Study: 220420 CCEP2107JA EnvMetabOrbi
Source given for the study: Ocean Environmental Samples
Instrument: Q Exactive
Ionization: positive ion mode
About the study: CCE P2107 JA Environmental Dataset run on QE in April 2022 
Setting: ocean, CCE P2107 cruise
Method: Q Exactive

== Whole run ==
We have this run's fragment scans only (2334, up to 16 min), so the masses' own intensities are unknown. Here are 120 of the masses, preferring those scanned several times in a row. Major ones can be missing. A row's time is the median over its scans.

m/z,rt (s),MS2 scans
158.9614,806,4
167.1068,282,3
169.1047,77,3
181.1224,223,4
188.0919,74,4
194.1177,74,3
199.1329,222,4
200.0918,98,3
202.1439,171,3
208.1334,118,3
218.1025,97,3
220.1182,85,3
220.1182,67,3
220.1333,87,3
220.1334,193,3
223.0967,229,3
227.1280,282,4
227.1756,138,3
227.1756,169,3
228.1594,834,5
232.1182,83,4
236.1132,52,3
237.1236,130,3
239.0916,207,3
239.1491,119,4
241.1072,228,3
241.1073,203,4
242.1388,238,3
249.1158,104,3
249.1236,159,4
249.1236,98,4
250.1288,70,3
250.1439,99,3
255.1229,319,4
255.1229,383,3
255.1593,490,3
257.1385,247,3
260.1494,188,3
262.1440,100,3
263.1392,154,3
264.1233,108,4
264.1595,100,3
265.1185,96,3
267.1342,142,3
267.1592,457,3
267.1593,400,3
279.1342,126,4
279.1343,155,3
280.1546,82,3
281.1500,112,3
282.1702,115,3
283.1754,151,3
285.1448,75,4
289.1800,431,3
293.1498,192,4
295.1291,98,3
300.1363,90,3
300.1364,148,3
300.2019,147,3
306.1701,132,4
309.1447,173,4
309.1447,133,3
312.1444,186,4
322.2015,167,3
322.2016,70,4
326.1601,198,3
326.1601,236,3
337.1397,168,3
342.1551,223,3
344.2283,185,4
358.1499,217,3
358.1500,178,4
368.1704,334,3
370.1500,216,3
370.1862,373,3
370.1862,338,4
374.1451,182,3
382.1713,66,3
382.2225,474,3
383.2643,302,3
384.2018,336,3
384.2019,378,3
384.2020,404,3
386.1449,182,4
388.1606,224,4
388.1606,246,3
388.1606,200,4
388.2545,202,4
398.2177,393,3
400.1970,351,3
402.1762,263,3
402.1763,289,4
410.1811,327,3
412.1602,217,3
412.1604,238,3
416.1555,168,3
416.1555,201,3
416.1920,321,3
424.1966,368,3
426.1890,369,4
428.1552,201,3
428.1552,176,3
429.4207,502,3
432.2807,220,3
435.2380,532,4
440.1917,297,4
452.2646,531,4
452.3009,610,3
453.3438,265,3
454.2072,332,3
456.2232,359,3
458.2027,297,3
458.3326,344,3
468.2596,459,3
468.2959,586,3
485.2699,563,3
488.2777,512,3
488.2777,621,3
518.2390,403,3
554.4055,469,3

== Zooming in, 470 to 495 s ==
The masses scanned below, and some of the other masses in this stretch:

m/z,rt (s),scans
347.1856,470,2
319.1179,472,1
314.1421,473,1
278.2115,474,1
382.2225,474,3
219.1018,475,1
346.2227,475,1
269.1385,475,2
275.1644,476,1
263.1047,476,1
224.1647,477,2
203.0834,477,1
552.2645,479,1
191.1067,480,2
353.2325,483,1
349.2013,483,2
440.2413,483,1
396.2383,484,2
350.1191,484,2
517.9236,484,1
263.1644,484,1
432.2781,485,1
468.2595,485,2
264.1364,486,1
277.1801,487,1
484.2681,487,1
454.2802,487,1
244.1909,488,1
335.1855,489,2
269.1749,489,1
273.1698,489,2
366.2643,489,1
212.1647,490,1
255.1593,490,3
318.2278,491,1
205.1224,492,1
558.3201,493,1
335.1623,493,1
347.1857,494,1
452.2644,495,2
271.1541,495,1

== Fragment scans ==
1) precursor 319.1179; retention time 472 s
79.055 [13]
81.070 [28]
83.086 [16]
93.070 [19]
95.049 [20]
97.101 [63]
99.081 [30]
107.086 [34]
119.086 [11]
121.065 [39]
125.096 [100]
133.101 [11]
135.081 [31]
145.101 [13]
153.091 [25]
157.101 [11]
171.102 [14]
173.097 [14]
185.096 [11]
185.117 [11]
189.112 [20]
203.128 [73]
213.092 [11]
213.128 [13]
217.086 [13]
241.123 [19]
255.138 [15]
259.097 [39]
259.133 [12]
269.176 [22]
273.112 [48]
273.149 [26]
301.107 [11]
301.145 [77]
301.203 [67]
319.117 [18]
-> C17H19O6+; most likely C17H18O6 as [M+H]+. No structure assigned. A better scan would help confirm this.
Assigned peaks:
  79.055 C6H7+
  81.070 C6H9+
  83.086 C6H11+
  93.070 C7H9+
  95.049 C6H7O+
  97.101 C7H13+
  99.081 C6H11O+
  107.086 C8H11+
  119.086 C9H11+
  121.065 C8H9O+
  125.096 C8H13O+
  135.081 C9H11O+
  153.091 C9H13O2+
  157.101 C12H13+
  171.102 C9H15O3+
  173.097 C12H13O+
  185.096 C13H13O+
  213.092 C14H13O2+
  213.128 C15H17O+
  217.086 C13H13O3+
  241.123 C16H17O2+ (CH2O4 lost)
  259.097 C15H15O4+ (C2H4O2 lost)
  273.112 C16H17O4+ (CH2O2 lost)
  301.107 C17H17O5+ (H2O lost)
  319.117 C17H19O6+ (precursor)

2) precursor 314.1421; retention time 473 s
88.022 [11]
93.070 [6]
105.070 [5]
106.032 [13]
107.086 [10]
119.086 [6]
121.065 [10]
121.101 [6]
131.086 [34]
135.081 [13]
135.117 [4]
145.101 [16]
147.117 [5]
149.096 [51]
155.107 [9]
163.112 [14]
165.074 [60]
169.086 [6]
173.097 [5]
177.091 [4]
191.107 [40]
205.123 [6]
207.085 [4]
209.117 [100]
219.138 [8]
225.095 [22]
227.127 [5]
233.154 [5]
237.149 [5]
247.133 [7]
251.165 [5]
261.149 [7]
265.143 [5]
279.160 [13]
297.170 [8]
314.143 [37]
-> Best ion formula, uncertain: C15H24NO4S+.
Assigned peaks:
  88.022 C3H6NS+
  93.070 C7H9+
  105.070 C8H9+
  106.032 C3H8NOS+
  107.086 C8H11+
  119.086 C9H11+
  121.065 C8H9O+
  135.081 C9H11O+
  135.117 C10H15+
  147.117 C11H15+
  155.107 C9H15O2+
  163.112 C11H15O+
  165.074 C10H13S+
  169.086 C9H13O3+
  173.097 C12H13O+
  177.091 C11H13O2+
  191.107 C12H15O2+
  205.123 C13H17O2+
  207.085 C12H15OS+
  209.117 C12H17O3+
  219.138 C14H19O2+ (CH5NO2S lost)
  225.095 C12H17O2S+ (C3H7NO2 lost)
  227.127 C12H19O4+ (C3H5NS lost)
  233.154 C15H21O2+ (H3NO2S lost)
  237.149 C14H21O3+ (CH3NOS lost)
  247.133 C15H19O3+
  251.165 C15H23O3+ (HNOS lost)
  265.143 C15H21O4+ (H3NS lost)
  314.143 C15H24NO4S+ (precursor)

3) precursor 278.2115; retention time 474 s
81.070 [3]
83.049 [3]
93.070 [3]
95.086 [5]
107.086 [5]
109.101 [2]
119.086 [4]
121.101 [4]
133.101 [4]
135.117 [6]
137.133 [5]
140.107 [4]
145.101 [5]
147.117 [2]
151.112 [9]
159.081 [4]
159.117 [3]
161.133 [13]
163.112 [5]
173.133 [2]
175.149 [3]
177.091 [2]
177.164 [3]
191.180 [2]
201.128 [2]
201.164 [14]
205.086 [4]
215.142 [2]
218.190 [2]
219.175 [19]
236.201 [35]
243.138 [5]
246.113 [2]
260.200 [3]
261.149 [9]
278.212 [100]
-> C17H28NO2+; most likely C17H27NO2 as [M+H]+. No structure assigned.
Assigned peaks:
  81.070 C6H9+
  83.049 C5H7O+
  93.070 C7H9+
  95.086 C7H11+
  107.086 C8H11+
  109.101 C8H13+
  119.086 C9H11+
  135.117 C10H15+
  137.133 C10H17+
  140.107 C8H14NO+
  147.117 C11H15+
  151.112 C10H15O+
  159.117 C12H15+
  161.133 C12H17+
  163.112 C11H15O+
  173.133 C13H17+
  175.149 C13H19+
  177.091 C11H13O2+
  177.164 C13H21+
  191.180 C14H23+ (C3H5NO2 lost)
  201.128 C14H17O+
  201.164 C15H21+ (C2H7NO2 lost)
  215.142 C15H19O+
  218.190 C15H24N+ (C2H4O2 lost)
  219.175 C15H23O+ (C2H5NO lost)
  236.201 C15H26NO+ (C2H2O lost)
  260.200 C17H26NO+ (H2O lost)
  278.212 C17H28NO2+ (precursor)

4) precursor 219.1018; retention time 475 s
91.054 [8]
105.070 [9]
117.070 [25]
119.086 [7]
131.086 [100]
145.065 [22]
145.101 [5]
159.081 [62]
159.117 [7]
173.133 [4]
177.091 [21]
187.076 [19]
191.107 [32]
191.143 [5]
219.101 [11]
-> The ion is C13H15O3+.
Assigned peaks:
  91.054 C7H7+
  105.070 C8H9+
  117.070 C9H9+
  119.086 C9H11+
  145.065 C10H9O+ (C3H6O2 lost)
  159.081 C11H11O+ (C2H4O2 lost)
  177.091 C11H13O2+ (C2H2O lost)
  187.076 C12H11O2+ (CH4O lost)
  191.107 C12H15O2+ (CO lost)
  219.101 C13H15O3+ (precursor)

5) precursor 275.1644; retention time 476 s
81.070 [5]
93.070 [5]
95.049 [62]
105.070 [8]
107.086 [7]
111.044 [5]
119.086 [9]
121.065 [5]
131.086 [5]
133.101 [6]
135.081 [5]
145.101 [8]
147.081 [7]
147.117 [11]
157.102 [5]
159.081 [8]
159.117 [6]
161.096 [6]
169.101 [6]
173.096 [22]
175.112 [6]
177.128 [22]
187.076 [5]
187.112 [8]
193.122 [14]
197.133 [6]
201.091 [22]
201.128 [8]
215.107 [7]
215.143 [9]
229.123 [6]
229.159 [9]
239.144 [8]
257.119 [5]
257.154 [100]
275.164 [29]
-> The ion is C17H23O3+.
Assigned peaks:
  81.070 C6H9+
  93.070 C7H9+
  95.049 C6H7O+
  105.070 C8H9+
  107.086 C8H11+
  111.044 C6H7O2+
  119.086 C9H11+
  121.065 C8H9O+
  135.081 C9H11O+
  147.081 C10H11O+
  147.117 C11H15+
  157.102 C12H13+
  159.081 C11H11O+
  159.117 C12H15+
  161.096 C11H13O+
  169.101 C13H13+
  173.096 C12H13O+
  175.112 C12H15O+
  177.128 C12H17O+ (C5H6O2 lost)
  187.076 C12H11O2+ (C5H12O lost)
  187.112 C13H15O+ (C4H8O2 lost)
  193.122 C12H17O2+ (C5H6O lost)
  197.133 C15H17+ (C2H6O3 lost)
  201.091 C13H13O2+ (C4H10O lost)
  201.128 C14H17O+ (C3H6O2 lost)
  215.107 C14H15O2+ (C3H8O lost)
  215.143 C15H19O+ (C2H4O2 lost)
  229.123 C15H17O2+ (C2H6O lost)
  229.159 C16H21O+ (CH2O2 lost)
  239.144 C17H19O+ (2 H2O lost)
  257.154 C17H21O2+ (H2O lost)
  275.164 C17H23O3+ (precursor)

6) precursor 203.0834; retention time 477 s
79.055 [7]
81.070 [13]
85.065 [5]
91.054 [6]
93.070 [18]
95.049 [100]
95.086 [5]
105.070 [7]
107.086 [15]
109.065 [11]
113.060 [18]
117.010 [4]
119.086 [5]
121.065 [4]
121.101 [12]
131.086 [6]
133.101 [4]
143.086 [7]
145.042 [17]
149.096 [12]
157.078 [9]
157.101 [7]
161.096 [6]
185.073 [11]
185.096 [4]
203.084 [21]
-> The ion is C10H16ClO2+.
Assigned peaks:
  79.055 C6H7+
  81.070 C6H9+
  85.065 C5H9O+
  91.054 C7H7+
  93.070 C7H9+
  95.049 C6H7O+
  95.086 C7H11+
  105.070 C8H9+
  107.086 C8H11+ (C2H5ClO2 lost)
  109.065 C7H9O+ (C3H7ClO lost)
  113.060 C6H9O2+ (C4H7Cl lost)
  117.010 C5H6ClO+ (C5H10O lost)
  119.086 C9H11+
  121.065 C8H9O+
  145.042 C7H10ClO+ (C3H6O lost)
  157.078 C9H14Cl+ (CH2O2 lost)
  185.073 C10H14ClO+ (H2O lost)
  203.084 C10H16ClO2+ (precursor)

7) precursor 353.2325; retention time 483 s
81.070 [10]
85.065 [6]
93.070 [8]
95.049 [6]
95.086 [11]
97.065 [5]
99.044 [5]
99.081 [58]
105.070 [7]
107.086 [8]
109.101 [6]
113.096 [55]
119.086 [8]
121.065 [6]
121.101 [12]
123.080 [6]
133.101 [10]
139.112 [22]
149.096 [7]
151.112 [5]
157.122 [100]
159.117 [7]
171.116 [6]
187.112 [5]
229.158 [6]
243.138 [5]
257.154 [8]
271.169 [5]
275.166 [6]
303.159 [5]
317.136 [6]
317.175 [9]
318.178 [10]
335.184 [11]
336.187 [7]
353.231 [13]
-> The ion is C20H33O5+.
Assigned peaks:
  81.070 C6H9+
  85.065 C5H9O+
  93.070 C7H9+
  95.049 C6H7O+
  95.086 C7H11+
  97.065 C6H9O+
  99.044 C5H7O2+
  99.081 C6H11O+
  105.070 C8H9+
  107.086 C8H11+
  109.101 C8H13+
  113.096 C7H13O+
  119.086 C9H11+
  121.065 C8H9O+
  123.080 C8H11O+
  139.112 C9H15O+
  151.112 C10H15O+
  157.122 C9H17O2+
  159.117 C12H15+
  171.116 C13H15+
  187.112 C13H15O+
  257.154 C17H21O2+
  271.169 C18H23O2+
  353.231 C20H33O5+ (precursor)

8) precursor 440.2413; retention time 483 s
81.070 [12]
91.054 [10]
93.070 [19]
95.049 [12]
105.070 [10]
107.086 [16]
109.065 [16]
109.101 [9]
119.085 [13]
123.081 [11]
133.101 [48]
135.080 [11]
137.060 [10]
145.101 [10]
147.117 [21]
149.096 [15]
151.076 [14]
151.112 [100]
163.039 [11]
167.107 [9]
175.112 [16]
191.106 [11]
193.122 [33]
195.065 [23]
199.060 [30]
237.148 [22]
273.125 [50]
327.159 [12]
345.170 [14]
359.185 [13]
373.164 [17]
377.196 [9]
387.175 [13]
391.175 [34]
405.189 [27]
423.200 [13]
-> Small ions: 167.107 C10H15O2+, 151.112 C10H15O+, 151.076 C9H11O2+, 147.117 C11H15+, 137.060 C8H9O2+, 135.080 C9H11O+, 123.081 C8H11O+, 119.085 C9H11+, 109.101 C8H13+, 109.065 C7H9O+, 107.086 C8H11+, 105.070 C8H9+, 95.049 C6H7O+, 93.070 C7H9+, 91.054 C7H7+, 81.070 C6H9+.

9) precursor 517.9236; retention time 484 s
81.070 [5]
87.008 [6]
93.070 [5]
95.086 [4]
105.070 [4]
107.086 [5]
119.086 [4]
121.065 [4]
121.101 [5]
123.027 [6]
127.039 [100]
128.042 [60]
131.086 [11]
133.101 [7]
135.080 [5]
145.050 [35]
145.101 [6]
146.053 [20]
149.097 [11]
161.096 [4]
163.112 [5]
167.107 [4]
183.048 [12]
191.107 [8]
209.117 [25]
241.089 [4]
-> Small ions: 145.050 C6H9O4+, 135.080 C9H11O+, 127.039 C6H7O3+, 93.070 C7H9+, 87.008 C3H3O3+.

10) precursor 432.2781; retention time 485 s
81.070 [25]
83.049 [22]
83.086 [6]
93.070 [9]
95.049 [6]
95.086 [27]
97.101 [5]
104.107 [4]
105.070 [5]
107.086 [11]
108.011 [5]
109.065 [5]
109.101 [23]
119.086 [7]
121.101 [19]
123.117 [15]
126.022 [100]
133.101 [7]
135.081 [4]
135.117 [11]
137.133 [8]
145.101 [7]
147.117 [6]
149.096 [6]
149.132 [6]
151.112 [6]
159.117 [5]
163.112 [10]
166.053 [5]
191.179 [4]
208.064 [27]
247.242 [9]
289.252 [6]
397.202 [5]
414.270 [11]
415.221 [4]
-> C22H42NO5S+; most likely C22H41NO5S as [M+H]+. No structure assigned.
Assigned peaks:
  81.070 C6H9+
  83.049 C5H7O+
  83.086 C6H11+
  93.070 C7H9+
  95.049 C6H7O+
  95.086 C7H11+
  97.101 C7H13+
  104.107 C5H14NO+
  105.070 C8H9+
  107.086 C8H11+
  108.011 C2H6NO2S+
  109.065 C7H9O+
  109.101 C8H13+
  119.086 C9H11+
  123.117 C9H15+
  126.022 C2H8NO3S+
  135.081 C9H11O+
  135.117 C10H15+
  137.133 C10H17+
  147.117 C11H15+
  149.132 C11H17+
  151.112 C10H15O+
  159.117 C12H15+
  163.112 C11H15O+
  166.053 C5H12NO3S+
  191.179 C14H23+
  208.064 C7H14NO4S+
  247.242 C18H31+
  289.252 C20H33O+

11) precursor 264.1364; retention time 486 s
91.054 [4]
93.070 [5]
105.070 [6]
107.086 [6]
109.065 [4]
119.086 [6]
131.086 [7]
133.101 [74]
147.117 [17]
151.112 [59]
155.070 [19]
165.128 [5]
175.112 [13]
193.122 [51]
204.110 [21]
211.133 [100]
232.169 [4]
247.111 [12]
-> Neutral losses: NH3 to 247.111. Small ions: 155.070 C8H11O3+, 151.112 C10H15O+, 147.117 C11H15+, 119.086 C9H11+, 107.086 C8H11+, 105.070 C8H9+.

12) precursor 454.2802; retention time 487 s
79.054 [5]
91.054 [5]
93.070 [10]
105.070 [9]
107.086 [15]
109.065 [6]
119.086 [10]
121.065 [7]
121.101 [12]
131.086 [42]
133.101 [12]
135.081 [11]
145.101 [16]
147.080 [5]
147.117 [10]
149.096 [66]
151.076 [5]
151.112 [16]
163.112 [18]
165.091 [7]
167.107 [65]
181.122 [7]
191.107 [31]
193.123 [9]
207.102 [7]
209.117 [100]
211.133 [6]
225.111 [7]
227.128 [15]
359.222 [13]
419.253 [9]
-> C24H40NO7+; most likely C24H36O7 as [M+NH4]+. No structure assigned.
Assigned peaks:
  79.054 C6H7+
  91.054 C7H7+
  93.070 C7H9+
  105.070 C8H9+
  107.086 C8H11+
  109.065 C7H9O+
  119.086 C9H11+
  121.065 C8H9O+
  135.081 C9H11O+
  147.080 C10H11O+
  147.117 C11H15+
  151.076 C9H11O2+
  151.112 C10H15O+
  163.112 C11H15O+
  165.091 C10H13O2+
  167.107 C10H15O2+
  181.122 C11H17O2+
  191.107 C12H15O2+
  193.123 C12H17O2+
  207.102 C12H15O3+
  209.117 C12H17O3+
  211.133 C12H19O3+
  227.128 C12H19O4+
  359.222 C22H31O4+

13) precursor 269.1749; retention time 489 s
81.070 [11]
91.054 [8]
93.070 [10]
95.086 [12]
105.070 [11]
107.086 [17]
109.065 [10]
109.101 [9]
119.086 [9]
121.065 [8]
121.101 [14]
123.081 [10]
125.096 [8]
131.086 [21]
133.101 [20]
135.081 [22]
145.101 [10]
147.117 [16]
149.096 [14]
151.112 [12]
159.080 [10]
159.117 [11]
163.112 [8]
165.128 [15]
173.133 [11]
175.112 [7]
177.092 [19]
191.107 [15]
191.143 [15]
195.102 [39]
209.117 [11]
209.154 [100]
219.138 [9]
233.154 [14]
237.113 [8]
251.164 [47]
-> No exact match. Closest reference: 4-hydroxy-2,6,9,9-tetramethylcycloundeca-2,6,10-trien-1-one, CC1=CCC(C)(C)C=CC(=O)C(C)=CC(O)C1 ([M+H]+ 235.1693), shifted by +34.0055 (+H2O2). Formula C15H24O4, [M+H]+. The formula is firmer than the structure.
Assigned peaks:
  91.054 C7H7+
  93.070 C7H9+
  95.086 C7H11+
  105.070 C8H9+
  107.086 C8H11+
  119.086 C9H11+
  121.065 C8H9O+
  123.081 C8H11O+
  125.096 C8H13O+
  135.081 C9H11O+
  147.117 C11H15+
  159.117 C12H15+
  163.112 C11H15O+
  173.133 C13H17+
  175.112 C12H15O+
  191.107 C12H15O2+
  191.143 C13H19O+ (C2H6O3 lost)
  195.102 C11H15O3+ (C4H10O lost)
  209.117 C12H17O3+ (C3H8O lost)
  209.154 C13H21O2+ (C2H4O2 lost)
  233.154 C15H21O2+ (2 H2O lost)
  251.164 C15H23O3+ (H2O lost)

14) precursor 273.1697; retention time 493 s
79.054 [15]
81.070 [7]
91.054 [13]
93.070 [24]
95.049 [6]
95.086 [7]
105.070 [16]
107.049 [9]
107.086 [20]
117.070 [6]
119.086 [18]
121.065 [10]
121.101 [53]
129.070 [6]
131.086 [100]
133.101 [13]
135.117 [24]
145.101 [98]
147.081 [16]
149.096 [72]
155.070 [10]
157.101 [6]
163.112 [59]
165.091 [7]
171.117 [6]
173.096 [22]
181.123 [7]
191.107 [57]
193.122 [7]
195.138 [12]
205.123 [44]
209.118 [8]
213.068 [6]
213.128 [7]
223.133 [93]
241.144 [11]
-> C14H25O5+; most likely C14H24O5 as [M+H]+. No structure assigned.
Assigned peaks:
  79.054 C6H7+
  81.070 C6H9+
  91.054 C7H7+
  93.070 C7H9+
  95.049 C6H7O+
  95.086 C7H11+
  105.070 C8H9+
  107.049 C7H7O+
  107.086 C8H11+
  117.070 C9H9+
  119.086 C9H11+
  121.065 C8H9O+
  129.070 C10H9+
  135.117 C10H15+
  147.081 C10H11O+
  155.070 C8H11O3+
  157.101 C12H13+
  163.112 C11H15O+
  171.117 C13H15+
  173.096 C12H13O+
  181.123 C11H17O2+ (C3H8O3 lost)
  191.107 C12H15O2+
  193.122 C12H17O2+
  195.138 C12H19O2+ (C2H6O3 lost)
  205.123 C13H17O2+
  209.118 C12H17O3+
  223.133 C13H19O3+
  241.144 C13H21O4+ (CH4O lost)

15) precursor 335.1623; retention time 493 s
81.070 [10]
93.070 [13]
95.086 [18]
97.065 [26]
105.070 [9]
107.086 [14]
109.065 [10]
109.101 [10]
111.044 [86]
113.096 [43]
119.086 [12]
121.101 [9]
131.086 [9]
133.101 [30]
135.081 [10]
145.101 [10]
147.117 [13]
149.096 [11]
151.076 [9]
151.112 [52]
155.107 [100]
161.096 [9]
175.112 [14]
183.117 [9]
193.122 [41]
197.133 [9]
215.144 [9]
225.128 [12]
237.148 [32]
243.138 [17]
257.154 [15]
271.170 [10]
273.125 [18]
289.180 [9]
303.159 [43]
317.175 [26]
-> Tentative formulas, best first: C15H28O6P+, score 0.14. Small ions: 155.107 C9H15O2+, 151.112 C10H15O+, 151.076 C9H11O2+, 147.117 C11H15+, 135.081 C9H11O+, 119.086 C9H11+, 113.096 C7H13O+, 111.044 C6H7O2+, 109.101 C8H13+, 109.065 C7H9O+, 107.086 C8H11+, 105.070 C8H9+, 97.065 C6H9O+, 95.086 C7H11+, 93.070 C7H9+, 81.070 C6H9+.

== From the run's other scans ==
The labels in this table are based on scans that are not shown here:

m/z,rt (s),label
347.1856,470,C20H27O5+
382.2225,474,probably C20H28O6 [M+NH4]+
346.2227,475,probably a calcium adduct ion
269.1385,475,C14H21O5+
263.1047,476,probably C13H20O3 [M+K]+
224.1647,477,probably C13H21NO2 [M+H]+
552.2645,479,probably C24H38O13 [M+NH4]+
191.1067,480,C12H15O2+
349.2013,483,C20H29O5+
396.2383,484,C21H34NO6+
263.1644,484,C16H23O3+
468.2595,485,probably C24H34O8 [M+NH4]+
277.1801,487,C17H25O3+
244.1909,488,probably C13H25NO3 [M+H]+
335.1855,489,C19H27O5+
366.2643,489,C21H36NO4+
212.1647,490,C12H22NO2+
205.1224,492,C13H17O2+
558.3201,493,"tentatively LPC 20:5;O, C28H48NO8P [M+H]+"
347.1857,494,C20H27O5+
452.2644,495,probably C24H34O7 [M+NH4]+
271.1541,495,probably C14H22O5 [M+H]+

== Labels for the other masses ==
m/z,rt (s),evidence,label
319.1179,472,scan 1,probably C17H18O6 [M+H]+
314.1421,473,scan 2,tentatively C15H24NO4S+
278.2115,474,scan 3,probably C17H27NO2 [M+H]+
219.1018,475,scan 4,C13H15O3+
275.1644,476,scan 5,C17H23O3+
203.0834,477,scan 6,C10H16ClO2+
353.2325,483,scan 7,C20H33O5+
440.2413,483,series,"likely a PEG-type polymer or detergent, one of a series 44.026 Da apart in neutral mass"
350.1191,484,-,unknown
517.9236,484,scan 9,unknown
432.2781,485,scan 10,probably C22H41NO5S [M+H]+
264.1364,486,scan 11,unknown
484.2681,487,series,"likely a PEG-type polymer or detergent, one of a series 44.026 Da apart in neutral mass"
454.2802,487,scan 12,probably C24H36O7 [M+NH4]+
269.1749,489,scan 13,probably C15H24O4 [M+H]+
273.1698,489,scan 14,probably C14H24O5 [M+H]+
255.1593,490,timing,probably [M+H-H2O]+ of the molecule that gives 273.1698 (C14H24O5)
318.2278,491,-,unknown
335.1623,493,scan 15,unknown

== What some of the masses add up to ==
- At 489 s, 2 masses probably come from one molecule, C14H24O5: 273.1698 [M+H]+ and 255.1593 [M+H-H2O]+.